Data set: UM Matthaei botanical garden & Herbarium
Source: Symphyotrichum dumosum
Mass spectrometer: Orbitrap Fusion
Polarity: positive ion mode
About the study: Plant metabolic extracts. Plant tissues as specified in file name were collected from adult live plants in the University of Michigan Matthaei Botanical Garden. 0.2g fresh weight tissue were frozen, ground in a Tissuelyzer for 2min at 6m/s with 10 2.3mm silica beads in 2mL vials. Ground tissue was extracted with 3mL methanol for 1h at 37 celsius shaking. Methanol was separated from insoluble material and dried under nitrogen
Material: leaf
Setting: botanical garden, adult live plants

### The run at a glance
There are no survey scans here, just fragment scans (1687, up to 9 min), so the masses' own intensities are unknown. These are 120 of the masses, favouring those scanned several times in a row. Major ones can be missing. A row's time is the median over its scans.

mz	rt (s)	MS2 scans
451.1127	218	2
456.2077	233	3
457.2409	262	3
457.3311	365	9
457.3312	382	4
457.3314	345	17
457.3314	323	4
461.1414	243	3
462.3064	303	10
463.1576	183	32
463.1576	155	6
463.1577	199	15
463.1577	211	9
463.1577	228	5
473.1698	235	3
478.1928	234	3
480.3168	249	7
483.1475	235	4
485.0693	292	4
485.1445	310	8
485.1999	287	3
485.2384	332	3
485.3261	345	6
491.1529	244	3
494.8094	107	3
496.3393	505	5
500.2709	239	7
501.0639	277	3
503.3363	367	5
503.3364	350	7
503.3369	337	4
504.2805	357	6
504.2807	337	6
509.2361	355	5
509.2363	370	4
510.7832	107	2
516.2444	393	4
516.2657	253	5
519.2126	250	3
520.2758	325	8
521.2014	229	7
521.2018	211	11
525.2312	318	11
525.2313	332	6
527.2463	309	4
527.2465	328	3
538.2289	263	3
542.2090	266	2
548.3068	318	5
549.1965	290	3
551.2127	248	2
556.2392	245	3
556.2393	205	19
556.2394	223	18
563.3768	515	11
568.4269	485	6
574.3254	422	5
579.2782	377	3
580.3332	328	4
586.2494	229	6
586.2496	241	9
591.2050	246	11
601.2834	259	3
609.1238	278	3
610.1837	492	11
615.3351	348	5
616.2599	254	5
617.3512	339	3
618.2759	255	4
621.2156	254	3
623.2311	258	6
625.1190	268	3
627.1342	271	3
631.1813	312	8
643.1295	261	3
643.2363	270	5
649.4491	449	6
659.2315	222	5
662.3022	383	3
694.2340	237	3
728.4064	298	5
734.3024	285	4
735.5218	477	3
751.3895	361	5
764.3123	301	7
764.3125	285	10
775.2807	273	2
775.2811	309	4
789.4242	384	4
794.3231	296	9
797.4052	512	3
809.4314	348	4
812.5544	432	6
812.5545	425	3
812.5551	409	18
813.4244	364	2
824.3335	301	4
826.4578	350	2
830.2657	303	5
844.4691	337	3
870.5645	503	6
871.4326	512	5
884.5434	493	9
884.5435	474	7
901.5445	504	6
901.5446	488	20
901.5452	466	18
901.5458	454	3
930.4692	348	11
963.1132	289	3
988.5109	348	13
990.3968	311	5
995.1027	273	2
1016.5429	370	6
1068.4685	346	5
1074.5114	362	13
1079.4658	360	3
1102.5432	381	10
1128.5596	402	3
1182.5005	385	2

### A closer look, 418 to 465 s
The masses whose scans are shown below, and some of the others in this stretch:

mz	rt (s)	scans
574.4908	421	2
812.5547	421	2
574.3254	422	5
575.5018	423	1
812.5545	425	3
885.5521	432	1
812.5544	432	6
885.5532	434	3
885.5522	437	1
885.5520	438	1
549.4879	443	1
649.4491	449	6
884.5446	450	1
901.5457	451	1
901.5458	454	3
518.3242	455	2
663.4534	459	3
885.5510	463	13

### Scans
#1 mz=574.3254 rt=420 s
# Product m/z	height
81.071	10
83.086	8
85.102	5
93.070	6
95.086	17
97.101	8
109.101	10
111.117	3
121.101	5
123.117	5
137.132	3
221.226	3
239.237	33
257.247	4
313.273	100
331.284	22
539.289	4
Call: A weak lead: SQMG 16:0, C25H48O11S, [M+NH4]+.
Assigned peaks: 539.289 C25H47O10S+ loss of H2O + NH3; 331.284 C19H39O4+; 313.273 C19H37O3+; 257.247 C16H33O2+; 239.237 C16H31O+; 123.117 C9H15+; 121.101 C9H13+; 109.101 C8H13+; 97.101 C7H13+; 95.086 C7H11+; 93.070 C7H9+; 85.102 C6H13+; 83.086 C6H11+; 81.071 C6H9+

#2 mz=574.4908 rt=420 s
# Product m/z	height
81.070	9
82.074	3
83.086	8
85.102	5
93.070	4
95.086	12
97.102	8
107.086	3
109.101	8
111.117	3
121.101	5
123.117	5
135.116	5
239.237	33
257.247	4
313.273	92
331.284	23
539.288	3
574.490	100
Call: Small ions: 135.116 C10H15+, 123.117 C9H15+, 121.101 C9H13+, 109.101 C8H13+, 97.102 C7H13+, 95.086 C7H11+, 85.102 C6H13+, 83.086 C6H11+, 81.070 C6H9+.

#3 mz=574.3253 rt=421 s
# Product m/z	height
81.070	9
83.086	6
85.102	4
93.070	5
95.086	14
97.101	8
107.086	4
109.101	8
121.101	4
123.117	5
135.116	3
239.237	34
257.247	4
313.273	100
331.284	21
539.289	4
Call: A weak lead: SQMG 16:0, C25H48O11S, [M+NH4]+.
Assigned peaks: 331.284 C19H39O4+; 313.273 C19H37O3+; 257.247 C16H33O2+; 239.237 C16H31O+; 123.117 C9H15+; 121.101 C9H13+; 109.101 C8H13+; 97.101 C7H13+; 95.086 C7H11+; 93.070 C7H9+; 85.102 C6H13+; 83.086 C6H11+; 81.070 C6H9+

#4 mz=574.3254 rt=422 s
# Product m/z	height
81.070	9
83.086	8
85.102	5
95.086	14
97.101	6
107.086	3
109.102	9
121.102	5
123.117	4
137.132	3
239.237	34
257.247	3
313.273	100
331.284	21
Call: A weak lead: SQMG 16:0, C25H48O11S, [M+NH4]+.
Assigned peaks: 331.284 C19H39O4+; 313.273 C19H37O3+; 239.237 C16H31O+; 123.117 C9H15+; 121.102 C9H13+; 109.102 C8H13+; 97.101 C7H13+; 95.086 C7H11+; 85.102 C6H13+; 83.086 C6H11+; 81.070 C6H9+

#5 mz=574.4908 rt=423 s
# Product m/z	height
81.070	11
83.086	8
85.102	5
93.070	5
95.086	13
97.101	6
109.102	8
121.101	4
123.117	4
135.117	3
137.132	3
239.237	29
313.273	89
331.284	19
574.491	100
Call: Small ions: 109.102 C8H13+, 97.101 C7H13+, 95.086 C7H11+, 93.070 C7H9+, 85.102 C6H13+, 83.086 C6H11+, 81.070 C6H9+.

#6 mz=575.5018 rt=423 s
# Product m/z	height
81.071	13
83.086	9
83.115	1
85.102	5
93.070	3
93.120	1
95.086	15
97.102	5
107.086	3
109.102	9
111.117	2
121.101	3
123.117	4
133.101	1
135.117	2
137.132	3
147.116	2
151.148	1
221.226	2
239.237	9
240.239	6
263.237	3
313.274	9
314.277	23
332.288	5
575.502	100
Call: Composition C37H67O4+; not identified further. Likely class: Glycerolipids.
Assigned peaks: 575.502 precursor; 313.274 C19H37O3+; 263.237 C18H31O+; 239.237 C16H31O+; 221.226 C16H29+; 151.148 C11H19+; 147.116 C11H15+; 137.132 C10H17+; 135.117 C10H15+; 133.101 C10H13+; 123.117 C9H15+; 121.101 C9H13+; 111.117 C8H15+; 109.102 C8H13+; 107.086 C8H11+; 97.102 C7H13+; 95.086 C7H11+; 93.070 C7H9+; 85.102 C6H13+; 83.086 C6H11+; 81.071 C6H9+

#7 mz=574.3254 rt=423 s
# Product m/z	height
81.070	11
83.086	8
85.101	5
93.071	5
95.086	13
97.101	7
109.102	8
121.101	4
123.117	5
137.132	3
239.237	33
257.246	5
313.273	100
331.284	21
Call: A weak lead: SQMG 16:0, C25H48O11S, [M+NH4]+.
Assigned peaks: 331.284 C19H39O4+; 313.273 C19H37O3+; 239.237 C16H31O+; 123.117 C9H15+; 109.102 C8H13+; 97.101 C7H13+; 95.086 C7H11+; 93.071 C7H9+; 85.101 C6H13+; 83.086 C6H11+; 81.070 C6H9+

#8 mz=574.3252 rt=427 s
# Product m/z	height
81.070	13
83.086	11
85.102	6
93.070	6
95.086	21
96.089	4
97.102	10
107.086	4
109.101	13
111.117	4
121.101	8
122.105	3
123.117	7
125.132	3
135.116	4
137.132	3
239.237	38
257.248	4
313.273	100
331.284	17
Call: A weak lead: SQMG 16:0, C25H48O11S, [M+NH4]+.
Assigned peaks: 331.284 C19H39O4+; 313.273 C19H37O3+; 257.248 C16H33O2+; 239.237 C16H31O+; 123.117 C9H15+; 121.101 C9H13+; 111.117 C8H15+; 109.101 C8H13+; 107.086 C8H11+; 97.102 C7H13+; 95.086 C7H11+; 93.070 C7H9+; 85.102 C6H13+; 83.086 C6H11+; 81.070 C6H9+

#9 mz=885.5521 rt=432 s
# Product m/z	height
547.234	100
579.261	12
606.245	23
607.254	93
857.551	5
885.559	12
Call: Tentatively Pheophytin-b, C=Cc1c(C)c2cc3nc(c4c5[nH]c(cc6nc(cc1[nH]2)C(C=O)=C6CC)c(C)c5C(=O)C4C(=O)OC)C(CCC(=O)OCC=C(C)CCCC(C)CCCC(C)CCCC(C)C)C3C or a related isomer (C55H72N4O6, [M+H]+). Likely class: Tetrapyrroles and derivatives.
Assigned peaks: 885.559 precursor; 607.254 C35H35N4O6+; 606.245 C35H34N4O6+•; 579.261 C34H35N4O5+; 547.234 C33H31N4O4+

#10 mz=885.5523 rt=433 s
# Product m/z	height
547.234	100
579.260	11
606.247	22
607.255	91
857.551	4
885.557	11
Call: Tentatively Pheophytin-b, C=Cc1c(C)c2cc3nc(c4c5[nH]c(cc6nc(cc1[nH]2)C(C=O)=C6CC)c(C)c5C(=O)C4C(=O)OC)C(CCC(=O)OCC=C(C)CCCC(C)CCCC(C)CCCC(C)C)C3C or a related isomer (C55H72N4O6, [M+H]+).
Assigned peaks: 885.557 precursor; 607.255 C35H35N4O6+; 606.247 C35H34N4O6+•; 579.260 C34H35N4O5+; 547.234 C33H31N4O4+

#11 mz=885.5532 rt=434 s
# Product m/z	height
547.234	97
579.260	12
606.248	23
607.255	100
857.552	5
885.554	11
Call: Tentatively Pheophytin-b, C=Cc1c(C)c2cc3nc(c4c5[nH]c(cc6nc(cc1[nH]2)C(C=O)=C6CC)c(C)c5C(=O)C4C(=O)OC)C(CCC(=O)OCC=C(C)CCCC(C)CCCC(C)CCCC(C)C)C3C or a related isomer (C55H72N4O6, [M+H]+). Likely class: Tetrapyrroles and derivatives.
Assigned peaks: 885.554 precursor; 607.255 C35H35N4O6+; 606.248 C35H34N4O6+•; 579.260 C34H35N4O5+; 547.234 C33H31N4O4+

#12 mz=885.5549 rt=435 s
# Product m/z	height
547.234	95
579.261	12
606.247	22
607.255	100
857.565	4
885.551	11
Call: Tentatively Pheophytin-b, C=Cc1c(C)c2cc3nc(c4c5[nH]c(cc6nc(cc1[nH]2)C(C=O)=C6CC)c(C)c5C(=O)C4C(=O)OC)C(CCC(=O)OCC=C(C)CCCC(C)CCCC(C)CCCC(C)C)C3C or a related isomer (C55H72N4O6, [M+H]+). Likely class: Tetrapyrroles and derivatives.
Assigned peaks: 885.551 precursor; 607.255 C35H35N4O6+; 606.247 C35H34N4O6+•; 579.261 C34H35N4O5+; 547.234 C33H31N4O4+

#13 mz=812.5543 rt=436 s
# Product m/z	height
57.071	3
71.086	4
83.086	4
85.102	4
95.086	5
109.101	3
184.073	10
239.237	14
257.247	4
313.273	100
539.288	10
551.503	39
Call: SQDG 16:0_16:0, C41H78O12S, [M+NH4]+; sulfoquinovosyldiacylglycerol by its class-specific fragments.
Assigned peaks: 551.503 C35H67O4+; 539.288 C25H47O10S+; 313.273 C19H37O3+; 239.237 C16H31O+; 95.086 C7H11+; 71.086 C5H11+

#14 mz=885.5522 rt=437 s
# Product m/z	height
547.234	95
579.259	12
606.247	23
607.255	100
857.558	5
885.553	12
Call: Tentatively Pheophytin-b, C=Cc1c(C)c2cc3nc(c4c5[nH]c(cc6nc(cc1[nH]2)C(C=O)=C6CC)c(C)c5C(=O)C4C(=O)OC)C(CCC(=O)OCC=C(C)CCCC(C)CCCC(C)CCCC(C)C)C3C or a related isomer (C55H72N4O6, [M+H]+). Likely class: Tetrapyrroles and derivatives.
Assigned peaks: 885.553 precursor; 857.558 C54H73N4O5+ loss of CO; 607.255 C35H35N4O6+; 606.247 C35H34N4O6+•; 579.259 C34H35N4O5+; 547.234 C33H31N4O4+

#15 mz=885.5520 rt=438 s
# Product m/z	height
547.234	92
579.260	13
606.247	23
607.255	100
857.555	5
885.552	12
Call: Tentatively Pheophytin-b, C=Cc1c(C)c2cc3nc(c4c5[nH]c(cc6nc(cc1[nH]2)C(C=O)=C6CC)c(C)c5C(=O)C4C(=O)OC)C(CCC(=O)OCC=C(C)CCCC(C)CCCC(C)CCCC(C)C)C3C or a related isomer (C55H72N4O6, [M+H]+). Likely class: Tetrapyrroles and derivatives.
Assigned peaks: 885.552 precursor; 857.555 C54H73N4O5+ loss of CO; 607.255 C35H35N4O6+; 606.247 C35H34N4O6+•; 579.260 C34H35N4O5+; 547.234 C33H31N4O4+

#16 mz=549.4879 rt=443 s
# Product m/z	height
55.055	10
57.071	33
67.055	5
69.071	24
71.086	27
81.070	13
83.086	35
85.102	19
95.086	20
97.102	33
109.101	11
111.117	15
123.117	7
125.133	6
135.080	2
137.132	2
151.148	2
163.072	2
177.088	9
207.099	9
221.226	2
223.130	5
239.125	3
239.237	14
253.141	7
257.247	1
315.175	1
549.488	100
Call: Composition C35H65O4+; not identified further.
Assigned peaks: 549.488 precursor; 257.247 C16H33O2+; 239.237 C16H31O+; 221.226 C16H29+; 151.148 C11H19+; 137.132 C10H17+; 135.080 C9H11O+; 125.133 C9H17+; 123.117 C9H15+; 111.117 C8H15+; 109.101 C8H13+; 97.102 C7H13+; 95.086 C7H11+; 85.102 C6H13+; 83.086 C6H11+; 81.070 C6H9+; 71.086 C5H11+; 69.071 C5H9+; 67.055 C5H7+; 57.071 C4H9+; 55.055 C4H7+

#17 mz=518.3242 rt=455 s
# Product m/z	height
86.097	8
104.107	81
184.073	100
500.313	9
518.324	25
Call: Fragments are those of a lysophosphatidylcholine. Mass fits LPC 18:3, C26H48NO7P, as [M+H]+.
Assigned peaks: 518.324 precursor; 500.313 C26H47NO6P+ loss of H2O; 184.073 C5H15NO4P+; 104.107 C5H14NO+; 86.097 C5H12N+

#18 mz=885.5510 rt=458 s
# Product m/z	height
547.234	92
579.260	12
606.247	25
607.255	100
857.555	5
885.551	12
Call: Tentatively Pheophytin-b, C=Cc1c(C)c2cc3nc(c4c5[nH]c(cc6nc(cc1[nH]2)C(C=O)=C6CC)c(C)c5C(=O)C4C(=O)OC)C(CCC(=O)OCC=C(C)CCCC(C)CCCC(C)CCCC(C)C)C3C or a related isomer (C55H72N4O6, [M+H]+). Likely class: Tetrapyrroles and derivatives.
Assigned peaks: 885.551 precursor; 857.555 C54H73N4O5+ loss of CO; 607.255 C35H35N4O6+; 606.247 C35H34N4O6+•; 579.260 C34H35N4O5+; 547.234 C33H31N4O4+

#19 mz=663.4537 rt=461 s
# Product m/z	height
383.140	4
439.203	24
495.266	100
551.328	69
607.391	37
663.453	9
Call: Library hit: Tris(2,4-di-tert-butylphenyl)phosphate; C42H63O4P; [M+H]+; CC(C)(C)c1ccc(OP(=O)(Oc2ccc(C(C)(C)C)cc2C(C)(C)C)Oc2ccc(C(C)(C)C)cc2C(C)(C)C)c(C(C)(C)C)c1. Isomers are not excluded. Belongs to Organic acids and derivatives / Organic phosphoric acids and derivatives.
Assigned peaks: 663.453 precursor; 607.391 C38H56O4P+ loss of C4H8; 551.328 C34H48O4P+; 495.266 C30H40O4P+; 439.203 C26H32O4P+; 383.140 C22H24O4P+

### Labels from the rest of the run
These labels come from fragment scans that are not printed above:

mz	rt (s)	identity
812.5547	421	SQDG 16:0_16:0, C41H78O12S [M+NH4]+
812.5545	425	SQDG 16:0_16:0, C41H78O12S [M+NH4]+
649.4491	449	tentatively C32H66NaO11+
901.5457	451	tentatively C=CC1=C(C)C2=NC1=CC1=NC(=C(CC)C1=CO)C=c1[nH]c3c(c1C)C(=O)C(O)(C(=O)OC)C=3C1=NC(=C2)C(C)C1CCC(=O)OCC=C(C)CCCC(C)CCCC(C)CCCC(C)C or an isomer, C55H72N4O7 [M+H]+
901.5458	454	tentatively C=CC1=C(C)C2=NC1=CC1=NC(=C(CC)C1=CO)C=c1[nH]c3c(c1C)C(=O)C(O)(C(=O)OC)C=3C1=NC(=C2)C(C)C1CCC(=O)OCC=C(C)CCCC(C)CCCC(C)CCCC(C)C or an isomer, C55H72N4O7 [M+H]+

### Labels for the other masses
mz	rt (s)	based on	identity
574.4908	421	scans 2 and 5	not assigned
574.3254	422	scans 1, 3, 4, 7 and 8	tentatively SQMG 16:0, C25H48O11S [M+NH4]+
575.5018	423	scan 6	C37H67O4+
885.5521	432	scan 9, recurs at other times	tentatively Pheophytin-b or an isomer, C55H72N4O6 [M+H]+ (perhaps background, or a peak's tail)
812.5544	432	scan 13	SQDG 16:0_16:0, C41H78O12S [M+NH4]+
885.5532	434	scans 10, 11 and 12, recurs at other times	tentatively Pheophytin-b or an isomer, C55H72N4O6 [M+H]+ (perhaps background, or a peak's tail)
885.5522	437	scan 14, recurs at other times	tentatively Pheophytin-b or an isomer, C55H72N4O6 [M+H]+ (perhaps background, or a peak's tail)
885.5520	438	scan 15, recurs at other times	tentatively Pheophytin-b or an isomer, C55H72N4O6 [M+H]+ (perhaps background, or a peak's tail)
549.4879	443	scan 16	C35H65O4+
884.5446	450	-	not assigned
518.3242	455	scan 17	LPC 18:3, C26H48NO7P [M+H]+
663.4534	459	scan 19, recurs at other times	putatively Tris(2,4-di-tert-butylphenyl)phosphate, C42H63O4P [M+H]+, usually a lab contaminant (perhaps background, or a peak's tail)
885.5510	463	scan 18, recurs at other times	tentatively Pheophytin-b or an isomer, C55H72N4O6 [M+H]+ (perhaps background, or a peak's tail)